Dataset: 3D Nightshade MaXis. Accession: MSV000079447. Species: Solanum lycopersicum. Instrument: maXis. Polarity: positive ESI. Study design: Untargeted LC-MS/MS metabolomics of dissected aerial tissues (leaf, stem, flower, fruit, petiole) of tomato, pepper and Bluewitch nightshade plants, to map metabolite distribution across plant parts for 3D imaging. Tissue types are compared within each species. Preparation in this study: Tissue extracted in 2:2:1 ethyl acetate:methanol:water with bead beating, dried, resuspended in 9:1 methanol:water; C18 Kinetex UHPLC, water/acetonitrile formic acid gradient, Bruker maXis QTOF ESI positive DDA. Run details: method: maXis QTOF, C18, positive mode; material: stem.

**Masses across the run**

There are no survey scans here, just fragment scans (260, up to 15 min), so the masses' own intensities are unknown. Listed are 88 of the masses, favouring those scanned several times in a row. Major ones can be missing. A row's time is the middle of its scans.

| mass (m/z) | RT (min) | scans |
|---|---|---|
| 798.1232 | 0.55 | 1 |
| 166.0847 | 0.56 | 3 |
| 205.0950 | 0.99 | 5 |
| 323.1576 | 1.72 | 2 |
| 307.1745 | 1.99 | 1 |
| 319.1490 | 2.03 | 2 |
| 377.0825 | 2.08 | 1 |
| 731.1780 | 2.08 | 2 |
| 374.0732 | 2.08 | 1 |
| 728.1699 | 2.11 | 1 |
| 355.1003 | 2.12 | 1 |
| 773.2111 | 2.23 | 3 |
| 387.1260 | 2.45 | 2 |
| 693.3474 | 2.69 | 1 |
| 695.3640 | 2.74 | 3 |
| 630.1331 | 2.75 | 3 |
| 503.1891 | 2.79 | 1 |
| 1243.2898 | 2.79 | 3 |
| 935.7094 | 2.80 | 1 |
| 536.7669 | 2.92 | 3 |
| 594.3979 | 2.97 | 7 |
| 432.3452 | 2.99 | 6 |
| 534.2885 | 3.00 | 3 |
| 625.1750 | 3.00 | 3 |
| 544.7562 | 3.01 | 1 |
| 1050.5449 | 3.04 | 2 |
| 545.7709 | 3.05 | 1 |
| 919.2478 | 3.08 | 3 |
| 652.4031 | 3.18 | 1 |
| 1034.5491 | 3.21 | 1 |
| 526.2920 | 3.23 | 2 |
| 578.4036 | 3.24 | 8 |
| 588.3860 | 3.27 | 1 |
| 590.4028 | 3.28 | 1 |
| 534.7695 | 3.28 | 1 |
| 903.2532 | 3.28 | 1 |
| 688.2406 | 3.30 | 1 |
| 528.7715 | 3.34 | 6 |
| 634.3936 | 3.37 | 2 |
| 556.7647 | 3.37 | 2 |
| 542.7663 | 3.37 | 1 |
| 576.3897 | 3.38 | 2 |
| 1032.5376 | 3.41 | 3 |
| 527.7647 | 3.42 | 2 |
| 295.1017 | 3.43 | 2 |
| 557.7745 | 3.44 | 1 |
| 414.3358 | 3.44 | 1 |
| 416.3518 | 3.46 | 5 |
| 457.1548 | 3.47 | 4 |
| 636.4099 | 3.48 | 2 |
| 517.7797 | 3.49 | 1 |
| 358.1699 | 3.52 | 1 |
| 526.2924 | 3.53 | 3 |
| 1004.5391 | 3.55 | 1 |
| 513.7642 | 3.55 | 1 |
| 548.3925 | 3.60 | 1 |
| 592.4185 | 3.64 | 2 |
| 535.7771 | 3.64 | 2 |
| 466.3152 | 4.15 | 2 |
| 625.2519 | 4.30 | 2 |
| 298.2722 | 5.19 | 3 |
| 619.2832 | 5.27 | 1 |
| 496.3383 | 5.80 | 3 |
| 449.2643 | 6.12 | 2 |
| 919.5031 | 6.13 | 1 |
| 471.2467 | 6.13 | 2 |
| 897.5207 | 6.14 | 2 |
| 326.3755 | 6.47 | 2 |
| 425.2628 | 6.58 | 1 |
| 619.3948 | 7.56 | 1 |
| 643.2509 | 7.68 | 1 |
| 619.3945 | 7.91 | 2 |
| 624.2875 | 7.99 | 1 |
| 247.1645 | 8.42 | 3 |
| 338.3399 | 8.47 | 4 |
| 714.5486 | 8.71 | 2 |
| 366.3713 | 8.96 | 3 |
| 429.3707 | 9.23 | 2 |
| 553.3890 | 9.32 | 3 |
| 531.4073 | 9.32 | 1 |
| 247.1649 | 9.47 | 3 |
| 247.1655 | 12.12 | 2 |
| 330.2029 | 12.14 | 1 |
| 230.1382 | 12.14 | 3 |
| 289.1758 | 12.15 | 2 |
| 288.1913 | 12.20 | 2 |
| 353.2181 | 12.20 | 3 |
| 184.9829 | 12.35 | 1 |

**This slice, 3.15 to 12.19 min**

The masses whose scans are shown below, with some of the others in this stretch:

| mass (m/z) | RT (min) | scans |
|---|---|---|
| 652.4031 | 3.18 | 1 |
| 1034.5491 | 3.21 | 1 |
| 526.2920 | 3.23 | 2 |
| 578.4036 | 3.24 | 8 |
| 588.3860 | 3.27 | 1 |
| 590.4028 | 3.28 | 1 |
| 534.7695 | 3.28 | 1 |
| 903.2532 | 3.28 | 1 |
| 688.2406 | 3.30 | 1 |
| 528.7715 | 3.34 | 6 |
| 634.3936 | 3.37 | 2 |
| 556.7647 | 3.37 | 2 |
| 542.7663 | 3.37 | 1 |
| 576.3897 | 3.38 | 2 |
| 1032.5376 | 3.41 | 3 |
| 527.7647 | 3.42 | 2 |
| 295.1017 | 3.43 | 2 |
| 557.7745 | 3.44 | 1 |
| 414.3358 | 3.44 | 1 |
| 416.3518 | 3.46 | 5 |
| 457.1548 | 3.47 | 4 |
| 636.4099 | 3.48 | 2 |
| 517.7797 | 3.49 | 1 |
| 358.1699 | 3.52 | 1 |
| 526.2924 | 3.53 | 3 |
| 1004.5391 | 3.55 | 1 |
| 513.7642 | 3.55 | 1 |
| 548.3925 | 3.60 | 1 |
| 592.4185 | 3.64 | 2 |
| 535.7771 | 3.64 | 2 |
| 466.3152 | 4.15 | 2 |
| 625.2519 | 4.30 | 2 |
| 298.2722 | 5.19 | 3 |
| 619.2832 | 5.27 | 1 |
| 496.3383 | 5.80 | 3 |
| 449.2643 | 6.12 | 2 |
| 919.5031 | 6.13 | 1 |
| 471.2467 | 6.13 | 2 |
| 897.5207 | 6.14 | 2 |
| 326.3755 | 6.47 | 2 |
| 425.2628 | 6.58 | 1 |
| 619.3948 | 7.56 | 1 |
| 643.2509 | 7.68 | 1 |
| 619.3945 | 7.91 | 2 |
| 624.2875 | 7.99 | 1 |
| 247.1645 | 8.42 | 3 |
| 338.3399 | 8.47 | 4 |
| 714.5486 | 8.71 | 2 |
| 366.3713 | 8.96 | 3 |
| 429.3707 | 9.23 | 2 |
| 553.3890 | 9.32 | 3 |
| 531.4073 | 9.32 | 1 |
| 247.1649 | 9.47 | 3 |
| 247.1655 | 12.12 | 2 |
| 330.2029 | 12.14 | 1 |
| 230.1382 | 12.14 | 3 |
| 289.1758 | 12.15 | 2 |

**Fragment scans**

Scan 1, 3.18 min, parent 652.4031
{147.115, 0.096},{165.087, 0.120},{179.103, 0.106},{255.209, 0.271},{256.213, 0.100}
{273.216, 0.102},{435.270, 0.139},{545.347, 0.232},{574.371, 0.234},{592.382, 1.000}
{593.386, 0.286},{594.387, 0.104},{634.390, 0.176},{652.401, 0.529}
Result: Likely formula C35H57NO10 ([M+H]+, ion C35H58NO10+).
Possible structures for C35H57NO10 [M+H]+ (probability): 21% CC(=O)OC1CC(CO)CNC12OC1CC3C4CCC5CC(OC6OC(CO)C(O)C(O)C6O)CCC5(C)C4CCC3(C)C1C2C (in silico) | 79% other
Fragment ions: 147.115 = C11H15+ | 255.209 = C19H27+ | 435.270 = C25H39O6+ | 545.347 = C32H49O7+ (C3H9NO3 lost) | 574.371 = C33H52NO7+ (C2H6O3 lost) | 592.382 = C33H54NO8+ (C2H4O2 lost) | 634.390 = C35H56NO9+ (H2O lost) | 652.401 = C35H58NO10+ (precursor)

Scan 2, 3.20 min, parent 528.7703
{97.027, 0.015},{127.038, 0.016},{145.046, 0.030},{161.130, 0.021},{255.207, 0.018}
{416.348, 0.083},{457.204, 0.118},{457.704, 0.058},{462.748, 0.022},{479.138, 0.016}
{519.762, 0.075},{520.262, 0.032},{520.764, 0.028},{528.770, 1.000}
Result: Not annotated.

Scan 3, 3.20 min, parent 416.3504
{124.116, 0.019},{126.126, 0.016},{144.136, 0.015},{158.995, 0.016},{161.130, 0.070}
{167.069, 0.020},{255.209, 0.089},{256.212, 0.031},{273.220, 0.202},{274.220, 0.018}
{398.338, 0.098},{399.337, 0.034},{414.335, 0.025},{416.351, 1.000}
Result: [M+H]+ of C27H45NO2. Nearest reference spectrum Tomatidine, CC1CCC2(NC1)OC1CC3C4CCC5CC(O)CCC5(C)C4CCC3(C)C1C2C; the fit is partial, so an isomer is as likely.
Fragment ions: 161.130 = C12H17+ | 255.209 = C19H27+ (C8H19NO2 lost) | 273.220 = C19H29O+ (C8H17NO lost) | 398.338 = C27H44NO+ (H2O lost) | 416.351 = C27H46NO2+ (precursor)

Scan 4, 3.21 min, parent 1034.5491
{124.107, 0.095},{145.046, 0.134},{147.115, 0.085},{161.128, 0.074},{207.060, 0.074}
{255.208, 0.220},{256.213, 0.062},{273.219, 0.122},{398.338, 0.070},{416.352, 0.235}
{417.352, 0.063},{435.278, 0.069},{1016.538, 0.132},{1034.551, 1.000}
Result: [M+H]+ of C50H83NO21; probably Tomatine, CC1CCC2(NC1)OC1CC3C4CCC5CC(OC6OC(CO)C(OC7OC(CO)C(O)C(OC8OCC(O)C(O)C8O)C7OC7OC(CO)C(O)C(O)C7O)C(O)C6O)CCC5(C)C4CCC3(C)C1C2C or a near isomer. Class: Steroids and steroid derivatives.
Fragment ions: 147.115 = C11H15+ | 255.208 = C19H27+ | 273.219 = C19H29O+ | 398.338 = C27H44NO+ | 417.352 = C24H49O5+ | 1016.538 = C50H82NO20+ (H2O lost) | 1034.551 = C50H84NO21+ (precursor)

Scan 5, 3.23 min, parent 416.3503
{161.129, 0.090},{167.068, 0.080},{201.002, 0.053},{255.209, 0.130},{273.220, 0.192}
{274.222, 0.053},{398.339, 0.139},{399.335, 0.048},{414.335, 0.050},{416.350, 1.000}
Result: Ion formula C27H46NO2+; adduct and structure open. May be an in-source fragment.
Fragment ions: 255.209 = C19H27+ (C8H19NO2 lost) | 273.220 = C19H29O+ (C8H17NO lost) | 398.339 = C27H44NO+ (H2O lost) | 416.350 = C27H46NO2+ (precursor)

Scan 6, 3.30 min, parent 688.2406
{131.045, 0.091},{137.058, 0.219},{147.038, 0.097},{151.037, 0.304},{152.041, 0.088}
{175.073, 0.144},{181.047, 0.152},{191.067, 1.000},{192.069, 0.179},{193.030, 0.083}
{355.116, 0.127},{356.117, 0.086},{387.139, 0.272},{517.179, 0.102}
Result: Best ion formula, uncertain: C34H42NO12S+.
Fragment ions: 137.058 = C8H9O2+ | 151.037 = C8H7O3+ | 175.073 = C11H11O2+ | 181.047 = C9H9O4+ | 193.030 = C10H9O2S+ | 356.117 = C12H22NO11+ | 517.179 = C30H29O8+

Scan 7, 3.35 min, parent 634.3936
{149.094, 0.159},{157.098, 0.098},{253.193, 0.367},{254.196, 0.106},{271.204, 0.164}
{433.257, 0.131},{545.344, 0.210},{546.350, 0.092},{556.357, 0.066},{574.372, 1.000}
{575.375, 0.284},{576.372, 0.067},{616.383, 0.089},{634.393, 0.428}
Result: Likely formula C35H55NO9 ([M+H]+, ion C35H56NO9+).
Possible structures for C35H55NO9 [M+H]+ (probability): 19% CC(=O)OC1CC(C)CNC12OC1CC3C4CC=C5CC(OC6OC(CO)C(O)C(O)C6O)CCC5(C)C4CCC3(C)C1C2C (in silico) | 81% other
Fragment ions: 149.094 = C10H13O+ | 253.193 = C19H25+ | 271.204 = C19H27O+ | 433.257 = C25H37O6+ | 545.344 = C32H49O7+ (C3H7NO2 lost) | 556.357 = C33H50NO6+ (C2H6O3 lost) | 574.372 = C33H52NO7+ (C2H4O2 lost) | 616.383 = C35H54NO8+ (H2O lost) | 634.393 = C35H56NO9+ (precursor)

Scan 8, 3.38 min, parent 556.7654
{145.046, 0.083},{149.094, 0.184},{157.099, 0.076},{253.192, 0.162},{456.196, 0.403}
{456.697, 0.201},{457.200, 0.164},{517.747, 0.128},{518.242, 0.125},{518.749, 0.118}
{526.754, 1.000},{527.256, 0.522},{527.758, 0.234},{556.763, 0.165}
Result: Mass differences fit CH2O to 526.754.

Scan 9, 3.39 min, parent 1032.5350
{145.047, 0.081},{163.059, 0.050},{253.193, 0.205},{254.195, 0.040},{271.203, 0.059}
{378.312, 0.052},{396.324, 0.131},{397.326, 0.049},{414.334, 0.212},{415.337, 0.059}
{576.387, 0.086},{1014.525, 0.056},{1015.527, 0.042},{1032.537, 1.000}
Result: [M+H]+ of C50H81NO21; probably Dehydrotomatine, CC1CCC2(NC1)OC1CC3C4CC=C5CC(OC6OC(CO)C(OC7OC(CO)C(O)C(OC8OCC(O)C(O)C8O)C7OC7OC(CO)C(O)C(O)C7O)C(O)C6O)CCC5(C)C4CCC3(C)C1C2C or a near isomer.
Possible structures for C50H81NO21 [M+H]+ (probability): 44% Dehydrotomatine, CC1CCC2(NC1)OC1CC3C4CC=C5CC(OC6OC(CO)C(OC7OC(CO)C(O)C(OC8OCC(O)C(O)C8O)C7OC7OC(CO)C(O)C(O)C7O)C(O)C6O)CCC5(C)C4CCC3(C)C1C2C | 56% other
Fragment ions: 145.047 = C6H9O4+ | 163.059 = C6H11O5+ | 253.193 = C19H25+ | 271.203 = C19H27O+ | 378.312 = C27H40N+ | 396.324 = C27H42NO+ | 414.334 = C27H44NO2+ | 576.387 = C33H54NO7+ | 1014.525 = C50H80NO20+ (H2O lost) | 1032.537 = C50H82NO21+ (precursor)

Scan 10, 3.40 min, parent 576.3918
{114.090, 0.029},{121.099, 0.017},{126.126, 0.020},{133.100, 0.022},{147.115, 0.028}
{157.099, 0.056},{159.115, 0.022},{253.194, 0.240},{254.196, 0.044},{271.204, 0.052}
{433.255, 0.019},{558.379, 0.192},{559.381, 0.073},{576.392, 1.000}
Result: Mass differences fit H2O to 558.379. Low-mass fragments fit 159.115 C12H15+, 157.099 C12H13+, 133.100 C10H13+, 126.126 C8H16N+.

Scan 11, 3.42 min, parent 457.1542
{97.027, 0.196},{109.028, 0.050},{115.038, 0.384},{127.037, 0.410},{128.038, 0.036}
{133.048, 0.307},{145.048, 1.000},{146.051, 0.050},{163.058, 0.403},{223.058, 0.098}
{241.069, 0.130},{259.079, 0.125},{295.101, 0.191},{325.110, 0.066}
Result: Ion formula C17H29O14+; adduct and structure open. Class: Organooxygen compounds.
Fragment ions: 97.027 = C5H5O2+ | 109.028 = C6H5O2+ | 115.038 = C5H7O3+ | 127.037 = C6H7O3+ | 133.048 = C5H9O4+ | 145.048 = C6H9O4+ | 163.058 = C6H11O5+ | 223.058 = C11H11O5+ | 241.069 = C11H13O6+ | 259.079 = C11H15O7+ (C6H14O7 lost) | 295.101 = C11H19O9+ (C6H10O5 lost) | 325.110 = C12H21O10+ (C5H8O4 lost)

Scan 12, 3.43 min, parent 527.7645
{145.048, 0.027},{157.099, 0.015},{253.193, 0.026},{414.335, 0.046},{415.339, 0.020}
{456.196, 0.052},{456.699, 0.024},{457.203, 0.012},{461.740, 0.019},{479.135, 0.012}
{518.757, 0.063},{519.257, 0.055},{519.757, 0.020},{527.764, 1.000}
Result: Unknown.

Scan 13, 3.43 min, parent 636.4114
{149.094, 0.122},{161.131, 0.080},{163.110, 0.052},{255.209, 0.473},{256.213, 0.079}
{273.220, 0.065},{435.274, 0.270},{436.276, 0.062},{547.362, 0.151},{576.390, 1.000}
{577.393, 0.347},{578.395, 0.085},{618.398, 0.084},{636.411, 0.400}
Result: Likely formula C35H57NO9 ([M+H]+, ion C35H58NO9+). Class: Steroids and steroid derivatives.
Possible structures for C35H57NO9 [M+H]+ (probability): 19% CC(=O)OC1CC(C)CNC12OC1CC3C4CCC5CC(OC6OC(CO)C(O)C(O)C6O)CCC5(C)C4CCC3(C)C1C2C (in silico) | 81% other
Fragment ions: 149.094 = C10H13O+ | 161.131 = C12H17+ | 163.110 = C11H15O+ | 255.209 = C19H27+ | 273.220 = C19H29O+ | 435.274 = C25H39O6+ | 618.398 = C35H56NO8+ (H2O lost) | 636.411 = C35H58NO9+ (precursor)

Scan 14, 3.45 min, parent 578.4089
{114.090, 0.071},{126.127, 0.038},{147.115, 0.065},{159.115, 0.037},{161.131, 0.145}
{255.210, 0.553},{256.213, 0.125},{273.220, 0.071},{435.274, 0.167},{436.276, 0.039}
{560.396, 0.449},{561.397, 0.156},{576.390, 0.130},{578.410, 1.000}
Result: Mass differences fit H2O to 560.396. Low-mass fragments fit 161.131 C12H17+, 159.115 C12H15+, 147.115 C11H15+, 126.127 C8H16N+.

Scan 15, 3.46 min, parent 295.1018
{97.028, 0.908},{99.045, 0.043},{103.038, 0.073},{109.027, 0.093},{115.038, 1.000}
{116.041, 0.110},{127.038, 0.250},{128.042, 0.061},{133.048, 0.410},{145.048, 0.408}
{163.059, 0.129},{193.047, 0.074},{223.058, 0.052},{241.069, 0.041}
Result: Likely formula C11H18O9 ([M+H]+, ion C11H19O9+).
Possible structures for C11H20O10 [M+H-H2O]+ (probability): 12% Vicianose, OC1COC(OCC2OC(O)C(O)C(O)C2O)C(O)C1O | 88% other
Fragment ions: 97.028 = C5H5O2+ (C6H14O7 lost) | 103.038 = C4H7O3+ (C7H12O6 lost) | 109.027 = C6H5O2+ | 115.038 = C5H7O3+ (C6H12O6 lost) | 127.038 = C6H7O3+ (C5H12O6 lost) | 133.048 = C5H9O4+ (C6H10O5 lost) | 145.048 = C6H9O4+ (C5H10O5 lost) | 163.059 = C6H11O5+ (C5H8O4 lost) | 193.047 = C10H9O4+ | 223.058 = C11H11O5+ | 241.069 = C11H13O6+ (3 H2O lost)

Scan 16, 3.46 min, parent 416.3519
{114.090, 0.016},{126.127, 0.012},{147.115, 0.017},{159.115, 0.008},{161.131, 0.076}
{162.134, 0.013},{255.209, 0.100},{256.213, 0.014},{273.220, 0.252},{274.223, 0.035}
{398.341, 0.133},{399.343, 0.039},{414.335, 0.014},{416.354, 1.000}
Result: [M+H]+ of C27H45NO2. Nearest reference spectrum Tomatidine, CC1CCC2(NC1)OC1CC3C4CCC5CC(O)CCC5(C)C4CCC3(C)C1C2C; the fit is partial, so an isomer is as likely. Compound class: Steroids and steroid derivatives.
Fragment ions: 114.090 = C6H12NO+ | 126.127 = C8H16N+ | 147.115 = C11H15+ | 159.115 = C12H15+ | 161.131 = C12H17+ | 255.209 = C19H27+ (C8H19NO2 lost) | 273.220 = C19H29O+ (C8H17NO lost) | 398.341 = C27H44NO+ (H2O lost)

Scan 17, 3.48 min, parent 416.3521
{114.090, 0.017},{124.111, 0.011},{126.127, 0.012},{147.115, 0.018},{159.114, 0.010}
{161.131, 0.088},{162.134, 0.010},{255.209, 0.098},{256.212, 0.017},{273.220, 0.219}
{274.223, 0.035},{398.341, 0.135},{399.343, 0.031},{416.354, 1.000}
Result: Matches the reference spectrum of Tomatidine. Formula C27H45NO2, ion [M+H]+, structure CC1CCC2(NC1)OC1CC3C4CCC5CC(O)CCC5(C)C4CCC3(C)C1C2C.
Fragment ions: 114.090 = C6H12NO+ | 124.111 = C8H14N+ | 126.127 = C8H16N+ | 147.115 = C11H15+ | 161.131 = C12H17+ | 255.209 = C19H27+ (C8H19NO2 lost) | 273.220 = C19H29O+ (C8H17NO lost) | 398.341 = C27H44NO+ (H2O lost)

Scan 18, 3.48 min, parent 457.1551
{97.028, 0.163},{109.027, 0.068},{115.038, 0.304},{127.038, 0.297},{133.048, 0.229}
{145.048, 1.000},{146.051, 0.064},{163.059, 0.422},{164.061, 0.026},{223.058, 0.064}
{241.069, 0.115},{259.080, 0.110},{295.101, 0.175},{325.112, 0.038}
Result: Ion formula C17H29O14+; adduct and structure open. Class: Organooxygen compounds.
Fragment ions: 97.028 = C5H5O2+ | 109.027 = C6H5O2+ | 115.038 = C5H7O3+ | 127.038 = C6H7O3+ | 133.048 = C5H9O4+ | 145.048 = C6H9O4+ | 163.059 = C6H11O5+ | 223.058 = C11H11O5+ | 241.069 = C11H13O6+ | 259.080 = C11H15O7+ (C6H14O7 lost) | 295.101 = C11H19O9+ (C6H10O5 lost)

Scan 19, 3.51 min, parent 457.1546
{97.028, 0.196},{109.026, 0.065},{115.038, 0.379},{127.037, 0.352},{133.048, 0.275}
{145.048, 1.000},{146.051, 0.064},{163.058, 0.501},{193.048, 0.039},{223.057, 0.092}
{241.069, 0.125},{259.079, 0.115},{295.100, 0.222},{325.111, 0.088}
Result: Ion formula C17H29O14+; adduct and structure open.
Fragment ions: 97.028 = C5H5O2+ | 109.026 = C6H5O2+ | 115.038 = C5H7O3+ | 127.037 = C6H7O3+ | 133.048 = C5H9O4+ | 145.048 = C6H9O4+ | 163.058 = C6H11O5+ | 223.057 = C11H11O5+ | 241.069 = C11H13O6+ | 259.079 = C11H15O7+ (C6H14O7 lost) | 295.100 = C11H19O9+ (C6H10O5 lost) | 325.111 = C12H21O10+ (C5H8O4 lost)

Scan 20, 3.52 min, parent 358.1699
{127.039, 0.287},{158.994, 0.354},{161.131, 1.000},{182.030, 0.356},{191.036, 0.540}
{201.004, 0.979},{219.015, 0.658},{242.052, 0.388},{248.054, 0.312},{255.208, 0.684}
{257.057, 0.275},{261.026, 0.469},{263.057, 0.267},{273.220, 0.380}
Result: Low-mass fragments fit 161.131 C12H17+.

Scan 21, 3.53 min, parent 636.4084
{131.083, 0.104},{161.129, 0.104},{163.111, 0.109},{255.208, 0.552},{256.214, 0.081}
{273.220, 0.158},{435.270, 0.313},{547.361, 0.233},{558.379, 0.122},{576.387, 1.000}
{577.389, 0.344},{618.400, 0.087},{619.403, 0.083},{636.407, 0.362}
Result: Likely formula C35H57NO9 ([M+H]+, ion C35H58NO9+). Class: Steroids and steroid derivatives.
Possible structures for C35H57NO9 [M+H]+ (probability): 19% CC(=O)OC1CC(C)CNC12OC1CC3C4CCC5CC(OC6OC(CO)C(O)C(O)C6O)CCC5(C)C4CCC3(C)C1C2C (in silico) | 81% other
Fragment ions: 131.083 = C10H11+ | 163.111 = C11H15O+ | 255.208 = C19H27+ | 273.220 = C19H29O+ | 435.270 = C25H39O6+ | 576.387 = C33H54NO7+ (C2H4O2 lost) | 636.407 = C35H58NO9+ (precursor)

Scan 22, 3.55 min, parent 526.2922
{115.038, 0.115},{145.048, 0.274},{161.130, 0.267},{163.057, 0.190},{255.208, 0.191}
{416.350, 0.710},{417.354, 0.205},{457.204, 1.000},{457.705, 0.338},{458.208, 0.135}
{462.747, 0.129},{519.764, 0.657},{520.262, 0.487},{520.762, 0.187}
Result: Low-mass fragments fit 115.038 C5H7O3+.

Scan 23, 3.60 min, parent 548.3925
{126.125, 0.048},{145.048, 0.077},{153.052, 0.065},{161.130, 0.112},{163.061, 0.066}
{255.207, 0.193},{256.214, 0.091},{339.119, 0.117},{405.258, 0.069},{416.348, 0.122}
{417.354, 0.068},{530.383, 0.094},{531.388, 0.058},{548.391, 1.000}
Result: Likely formula C32H53NO6 ([M+H]+, ion C32H54NO6+). Class: Steroids and steroid derivatives.
Possible structures for C32H53NO6 [M+H]+ (probability): 17% CC1CCC2(NC1)OC1CC3C4CCC5CC(OC6OCC(O)C(O)C6O)CCC5(C)C4CCC3(C)C1C2C (in silico) | 83% other
Fragment ions: 145.048 = C6H9O4+ | 153.052 = C8H9O3+ | 161.130 = C12H17+ | 255.207 = C19H27+ | 405.258 = C24H37O5+ (C8H17NO lost) | 416.348 = C27H46NO2+ (C5H8O4 lost) | 417.354 = C24H49O5+ (C8H5NO lost) | 548.391 = C32H54NO6+ (precursor)

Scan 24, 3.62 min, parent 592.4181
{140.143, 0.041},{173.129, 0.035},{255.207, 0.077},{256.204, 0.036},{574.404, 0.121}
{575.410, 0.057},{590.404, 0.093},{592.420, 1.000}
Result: Best ion formula, uncertain: C34H58NO7+.
Possible structures for C34H57NO7 [M+H]+ (probability): 12% CC1CCC2(OC3CC4C5CCC6CC(OC7OC(CO)C(O)C(O)C7O)CCC6(C)C5CCC4(C)C3C2C)N(C)C1 (in silico) | 88% other
Fragment ions: 140.143 = C9H18N+ | 255.207 = C19H27+ | 256.204 = C18H26N+ | 574.404 = C34H56NO6+ (H2O lost) | 592.420 = C34H58NO7+ (precursor)

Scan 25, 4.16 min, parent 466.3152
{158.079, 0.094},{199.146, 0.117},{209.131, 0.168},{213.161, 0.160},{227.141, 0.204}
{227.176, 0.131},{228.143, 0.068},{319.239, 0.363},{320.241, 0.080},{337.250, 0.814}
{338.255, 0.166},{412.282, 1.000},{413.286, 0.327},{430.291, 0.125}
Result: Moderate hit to glycocholic acid, CC(CCC(=O)NCC(=O)O)C1CCC2C3C(O)CC4CC(O)CCC4(C)C3CC(O)C12C; C26H43NO6 as [M+H]+. The formula is firmer than the structure. Alternative with the same formula: glycohyocholic acid (CC(CCC(=O)NCC(=O)O)C1CCC2C3C(O)C(O)C4CC(O)CCC4(C)C3CCC12C). Class: Lipids and lipid-like molecules > Steroids and steroid derivatives.
Fragment ions: 158.079 = C7H12NO3+ | 199.146 = C15H19+ | 209.131 = C16H17+ | 213.161 = C16H21+ | 227.141 = C16H19O+ | 227.176 = C17H23+ | 319.239 = C24H31+ | 337.250 = C24H33O+ | 412.282 = C26H38NO3+ (3 H2O lost) | 430.291 = C26H40NO4+ (2 H2O lost)

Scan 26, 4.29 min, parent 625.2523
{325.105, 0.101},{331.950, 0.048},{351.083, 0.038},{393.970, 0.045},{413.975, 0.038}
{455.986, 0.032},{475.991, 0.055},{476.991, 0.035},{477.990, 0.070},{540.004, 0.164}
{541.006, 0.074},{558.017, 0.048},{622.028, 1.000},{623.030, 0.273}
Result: Best ion formula, uncertain: C36H37N2O8+. Much of the strong signal is not assigned to this ion.

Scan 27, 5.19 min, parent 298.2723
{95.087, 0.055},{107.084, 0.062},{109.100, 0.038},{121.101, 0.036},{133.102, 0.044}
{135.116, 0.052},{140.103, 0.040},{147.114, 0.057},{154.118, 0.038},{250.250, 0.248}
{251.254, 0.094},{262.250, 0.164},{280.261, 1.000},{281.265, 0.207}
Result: Tentatively the lipid SPB 18:2;O2 (C18H35NO2, [M+H]+).
Fragment ions: 107.084 = C8H11+ | 135.116 = C10H15+ | 250.250 = C17H32N+ (CH4O2 lost) | 262.250 = C18H32N+ (2 H2O lost) | 280.261 = C18H34NO+ (H2O lost)

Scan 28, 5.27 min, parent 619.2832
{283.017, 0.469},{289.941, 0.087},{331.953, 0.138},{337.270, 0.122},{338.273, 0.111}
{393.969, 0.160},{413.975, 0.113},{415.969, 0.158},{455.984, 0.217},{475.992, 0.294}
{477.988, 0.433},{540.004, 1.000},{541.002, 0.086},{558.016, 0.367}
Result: Best ion formula, uncertain: C27H49NaO12P+. This scan alone may not settle the call. Much of the strong signal is not assigned to this ion.

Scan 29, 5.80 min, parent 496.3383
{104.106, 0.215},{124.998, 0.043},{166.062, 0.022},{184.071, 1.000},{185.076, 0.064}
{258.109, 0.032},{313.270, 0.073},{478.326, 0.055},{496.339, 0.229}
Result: Lipid: LPC 16:0 (C24H50NO7P, [M+H]+).
Fragment ions: 104.106 = C5H14NO+ | 124.998 = C2H6O4P+ | 184.071 = C5H15NO4P+ | 313.270 = C19H37O3+ (C5H14NO4P lost) | 478.326 = C24H49NO6P+ (H2O lost) | 496.339 = C24H51NO7P+ (precursor)

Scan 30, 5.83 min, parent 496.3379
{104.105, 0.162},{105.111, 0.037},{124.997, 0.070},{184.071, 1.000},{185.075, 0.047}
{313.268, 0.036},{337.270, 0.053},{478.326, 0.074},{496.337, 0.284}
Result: lysophosphatidylcholine; LPC 16:0; C24H50NO7P; [M+H]+. The spectrum gives chain length, not branching or attachment site.
Fragment ions: 104.105 = C5H14NO+ | 124.997 = C2H6O4P+ | 184.071 = C5H15NO4P+ | 337.270 = C21H37O3+ | 478.326 = C24H49NO6P+ (H2O lost) | 496.337 = C24H51NO7P+ (precursor)

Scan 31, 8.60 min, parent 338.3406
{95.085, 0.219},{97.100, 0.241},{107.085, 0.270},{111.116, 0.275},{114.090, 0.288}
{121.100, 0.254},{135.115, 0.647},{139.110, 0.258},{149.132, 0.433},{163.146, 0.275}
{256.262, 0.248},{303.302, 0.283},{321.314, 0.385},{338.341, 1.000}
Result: [M+H]+ of C22H43NO. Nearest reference: FA 22:1 amide; the fit is partial. The chain is known only by its carbons and double bonds.
Fragment ions: 95.085 = C7H11+ | 97.100 = C7H13+ | 107.085 = C8H11+ | 111.116 = C8H15+ | 114.090 = C6H12NO+ | 121.100 = C9H13+ | 135.115 = C10H15+ | 139.110 = C9H15O+ (C13H29N lost) | 149.132 = C11H17+ | 163.146 = C12H19+ | 303.302 = C22H39+ (H2O + NH3 lost) | 321.314 = C22H41O+ (NH3 lost) | 338.341 = C22H44NO+ (precursor)

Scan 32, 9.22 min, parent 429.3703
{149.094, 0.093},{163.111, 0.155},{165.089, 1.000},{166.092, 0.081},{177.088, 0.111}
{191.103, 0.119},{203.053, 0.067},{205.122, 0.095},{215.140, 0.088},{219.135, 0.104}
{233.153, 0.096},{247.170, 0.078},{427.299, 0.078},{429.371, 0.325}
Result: Ion formula C29H49O2+; adduct and structure open. Class: Prenol lipids.
Possible structures for C29H48O2 [M+H]+ (probability): 26% Cc1c(C)c2c(c(C)c1O)CCC(C)(C=CCC(C)CCCC(C)CCCC(C)C)O2 | 74% other
Fragment ions: 149.094 = C10H13O+ | 163.111 = C11H15O+ | 165.089 = C10H13O2+ | 177.088 = C11H13O2+ | 205.122 = C13H17O2+ | 215.140 = C15H19O+ | 219.135 = C14H19O2+ | 233.153 = C15H21O2+ (C14H28 lost) | 429.371 = C29H49O2+ (precursor)

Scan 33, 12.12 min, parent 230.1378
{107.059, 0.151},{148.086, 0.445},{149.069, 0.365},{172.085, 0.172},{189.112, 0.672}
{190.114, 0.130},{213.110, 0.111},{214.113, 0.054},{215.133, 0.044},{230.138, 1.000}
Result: Ion formula C12H16N5+; adduct and structure open. Class: Diazines.
Fragment ions: 107.059 = C6H7N2+ (C6H9N3 lost) | 148.086 = C8H10N3+ (C4H6N2 lost) | 172.085 = C10H10N3+ (C2H6N2 lost) | 189.112 = C10H13N4+ (C2H3N lost) | 213.110 = C12H13N4+ (NH3 lost) | 230.138 = C12H16N5+ (precursor)

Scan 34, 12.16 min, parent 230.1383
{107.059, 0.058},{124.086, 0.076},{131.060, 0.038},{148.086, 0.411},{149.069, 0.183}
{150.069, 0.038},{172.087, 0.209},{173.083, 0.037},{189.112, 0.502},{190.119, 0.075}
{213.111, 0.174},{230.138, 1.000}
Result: Ion formula C12H16N5+; adduct and structure open.
Fragment ions: 107.059 = C6H7N2+ (C6H9N3 lost) | 124.086 = C6H10N3+ (C6H6N2 lost) | 131.060 = C8H7N2+ (C4H9N3 lost) | 148.086 = C8H10N3+ (C4H6N2 lost) | 172.087 = C10H10N3+ (C2H6N2 lost) | 189.112 = C10H13N4+ (C2H3N lost) | 213.111 = C12H13N4+ (NH3 lost) | 230.138 = C12H16N5+ (precursor)

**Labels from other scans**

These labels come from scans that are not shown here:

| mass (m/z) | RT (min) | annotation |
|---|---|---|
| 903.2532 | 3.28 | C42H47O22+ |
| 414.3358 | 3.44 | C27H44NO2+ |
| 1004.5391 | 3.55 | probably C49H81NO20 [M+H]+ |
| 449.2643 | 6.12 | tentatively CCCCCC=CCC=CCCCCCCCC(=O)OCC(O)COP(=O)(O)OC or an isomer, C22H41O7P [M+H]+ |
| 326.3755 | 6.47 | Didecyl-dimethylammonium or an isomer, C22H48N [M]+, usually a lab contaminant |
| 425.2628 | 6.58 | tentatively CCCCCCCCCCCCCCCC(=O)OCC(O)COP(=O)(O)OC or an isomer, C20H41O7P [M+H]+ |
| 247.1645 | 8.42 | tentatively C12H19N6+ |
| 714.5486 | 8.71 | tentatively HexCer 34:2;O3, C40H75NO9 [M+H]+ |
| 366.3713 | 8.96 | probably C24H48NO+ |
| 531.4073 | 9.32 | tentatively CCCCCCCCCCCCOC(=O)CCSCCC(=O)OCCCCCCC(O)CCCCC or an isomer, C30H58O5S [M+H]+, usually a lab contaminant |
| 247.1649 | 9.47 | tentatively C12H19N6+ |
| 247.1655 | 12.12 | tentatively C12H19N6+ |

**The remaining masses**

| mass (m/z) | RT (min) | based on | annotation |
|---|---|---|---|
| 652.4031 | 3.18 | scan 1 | probably C35H57NO10 [M+H]+ |
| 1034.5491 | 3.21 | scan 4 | likely Tomatine or an isomer, C50H83NO21 [M+H]+ |
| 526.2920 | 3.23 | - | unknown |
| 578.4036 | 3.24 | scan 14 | unknown |
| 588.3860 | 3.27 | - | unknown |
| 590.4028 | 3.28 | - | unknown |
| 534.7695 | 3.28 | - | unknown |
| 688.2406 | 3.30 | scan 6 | tentatively C34H42NO12S+ |
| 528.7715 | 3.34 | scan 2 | unknown |
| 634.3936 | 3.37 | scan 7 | probably C35H55NO9 [M+H]+ |
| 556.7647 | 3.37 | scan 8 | unknown |
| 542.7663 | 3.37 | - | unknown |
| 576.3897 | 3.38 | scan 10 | unknown |
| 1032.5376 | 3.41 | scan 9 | likely Dehydrotomatine or an isomer, C50H81NO21 [M+H]+ |
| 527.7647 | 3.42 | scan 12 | unknown |
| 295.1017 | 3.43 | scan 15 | probably C11H18O9 [M+H]+ |
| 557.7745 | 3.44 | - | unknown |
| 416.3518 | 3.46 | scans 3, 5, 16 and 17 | putatively Tomatidine, C27H45NO2 [M+H]+ |
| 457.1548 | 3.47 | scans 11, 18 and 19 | C17H29O14+ |
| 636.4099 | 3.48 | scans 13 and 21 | probably C35H57NO9 [M+H]+ |
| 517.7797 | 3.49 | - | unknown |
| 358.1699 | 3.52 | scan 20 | unknown |
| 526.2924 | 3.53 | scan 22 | unknown |
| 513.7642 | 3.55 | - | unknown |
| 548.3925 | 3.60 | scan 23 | probably C32H53NO6 [M+H]+ |
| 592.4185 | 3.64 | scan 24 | tentatively C34H58NO7+ |
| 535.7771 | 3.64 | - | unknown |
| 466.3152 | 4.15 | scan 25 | tentatively glycocholic acid or an isomer, C26H43NO6 [M+H]+ |
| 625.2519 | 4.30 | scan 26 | tentatively C36H37N2O8+ (the spectrum may be mixed) |
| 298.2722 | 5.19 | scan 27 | tentatively SPB 18:2;O2, C18H35NO2 [M+H]+ |
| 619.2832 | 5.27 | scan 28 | tentatively C27H49NaO12P+ (the spectrum may be mixed) |
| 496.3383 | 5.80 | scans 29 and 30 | LPC 16:0, C24H50NO7P [M+H]+ |
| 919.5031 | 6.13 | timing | probably [2M+Na]+ of the molecule that gives 449.2643 (tentatively CCCCCC=CCC=CCCCCCCCC(=O)OCC(O)COP(=O)(O)OC or an isomer) |
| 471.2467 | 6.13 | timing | probably [M+Na]+ of the molecule that gives 449.2643 (tentatively CCCCCC=CCC=CCCCCCCCC(=O)OCC(O)COP(=O)(O)OC or an isomer) |
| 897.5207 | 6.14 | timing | probably [2M+H]+ of the molecule that gives 449.2643 (tentatively CCCCCC=CCC=CCCCCCCCC(=O)OCC(O)COP(=O)(O)OC or an isomer) |
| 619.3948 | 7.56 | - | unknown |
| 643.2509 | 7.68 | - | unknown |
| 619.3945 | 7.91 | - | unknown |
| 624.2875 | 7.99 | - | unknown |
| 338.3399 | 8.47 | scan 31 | tentatively FA 22:1 amide or an isomer, C22H43NO [M+H]+, usually a lab contaminant |
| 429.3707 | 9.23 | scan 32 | C29H49O2+ |
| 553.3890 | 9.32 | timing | probably [M+Na]+ of the molecule that gives 531.4073 (tentatively CCCCCCCCCCCCOC(=O)CCSCCC(=O)OCCCCCCC(O)CCCCC or an isomer), usually a lab contaminant |
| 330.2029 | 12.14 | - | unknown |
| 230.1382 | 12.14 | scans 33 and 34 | C12H16N5+ |
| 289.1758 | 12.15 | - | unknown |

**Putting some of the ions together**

- At 6.12 min, 4 masses probably come from one molecule, tentatively CCCCCC=CCC=CCCCCCCCC(=O)OCC(O)COP(=O)(O)OC or an isomer (C22H41O7P): 449.2643 [M+H]+, 471.2467 [M+Na]+, 897.5207 [2M+H]+ and 919.5031 [2M+Na]+.
- At 9.32 min, 2 masses probably come from one molecule, tentatively CCCCCCCCCCCCOC(=O)CCSCCC(=O)OCCCCCCC(O)CCCCC or an isomer (C30H58O5S), usually a lab contaminant: 531.4073 [M+H]+ and 553.3890 [M+Na]+.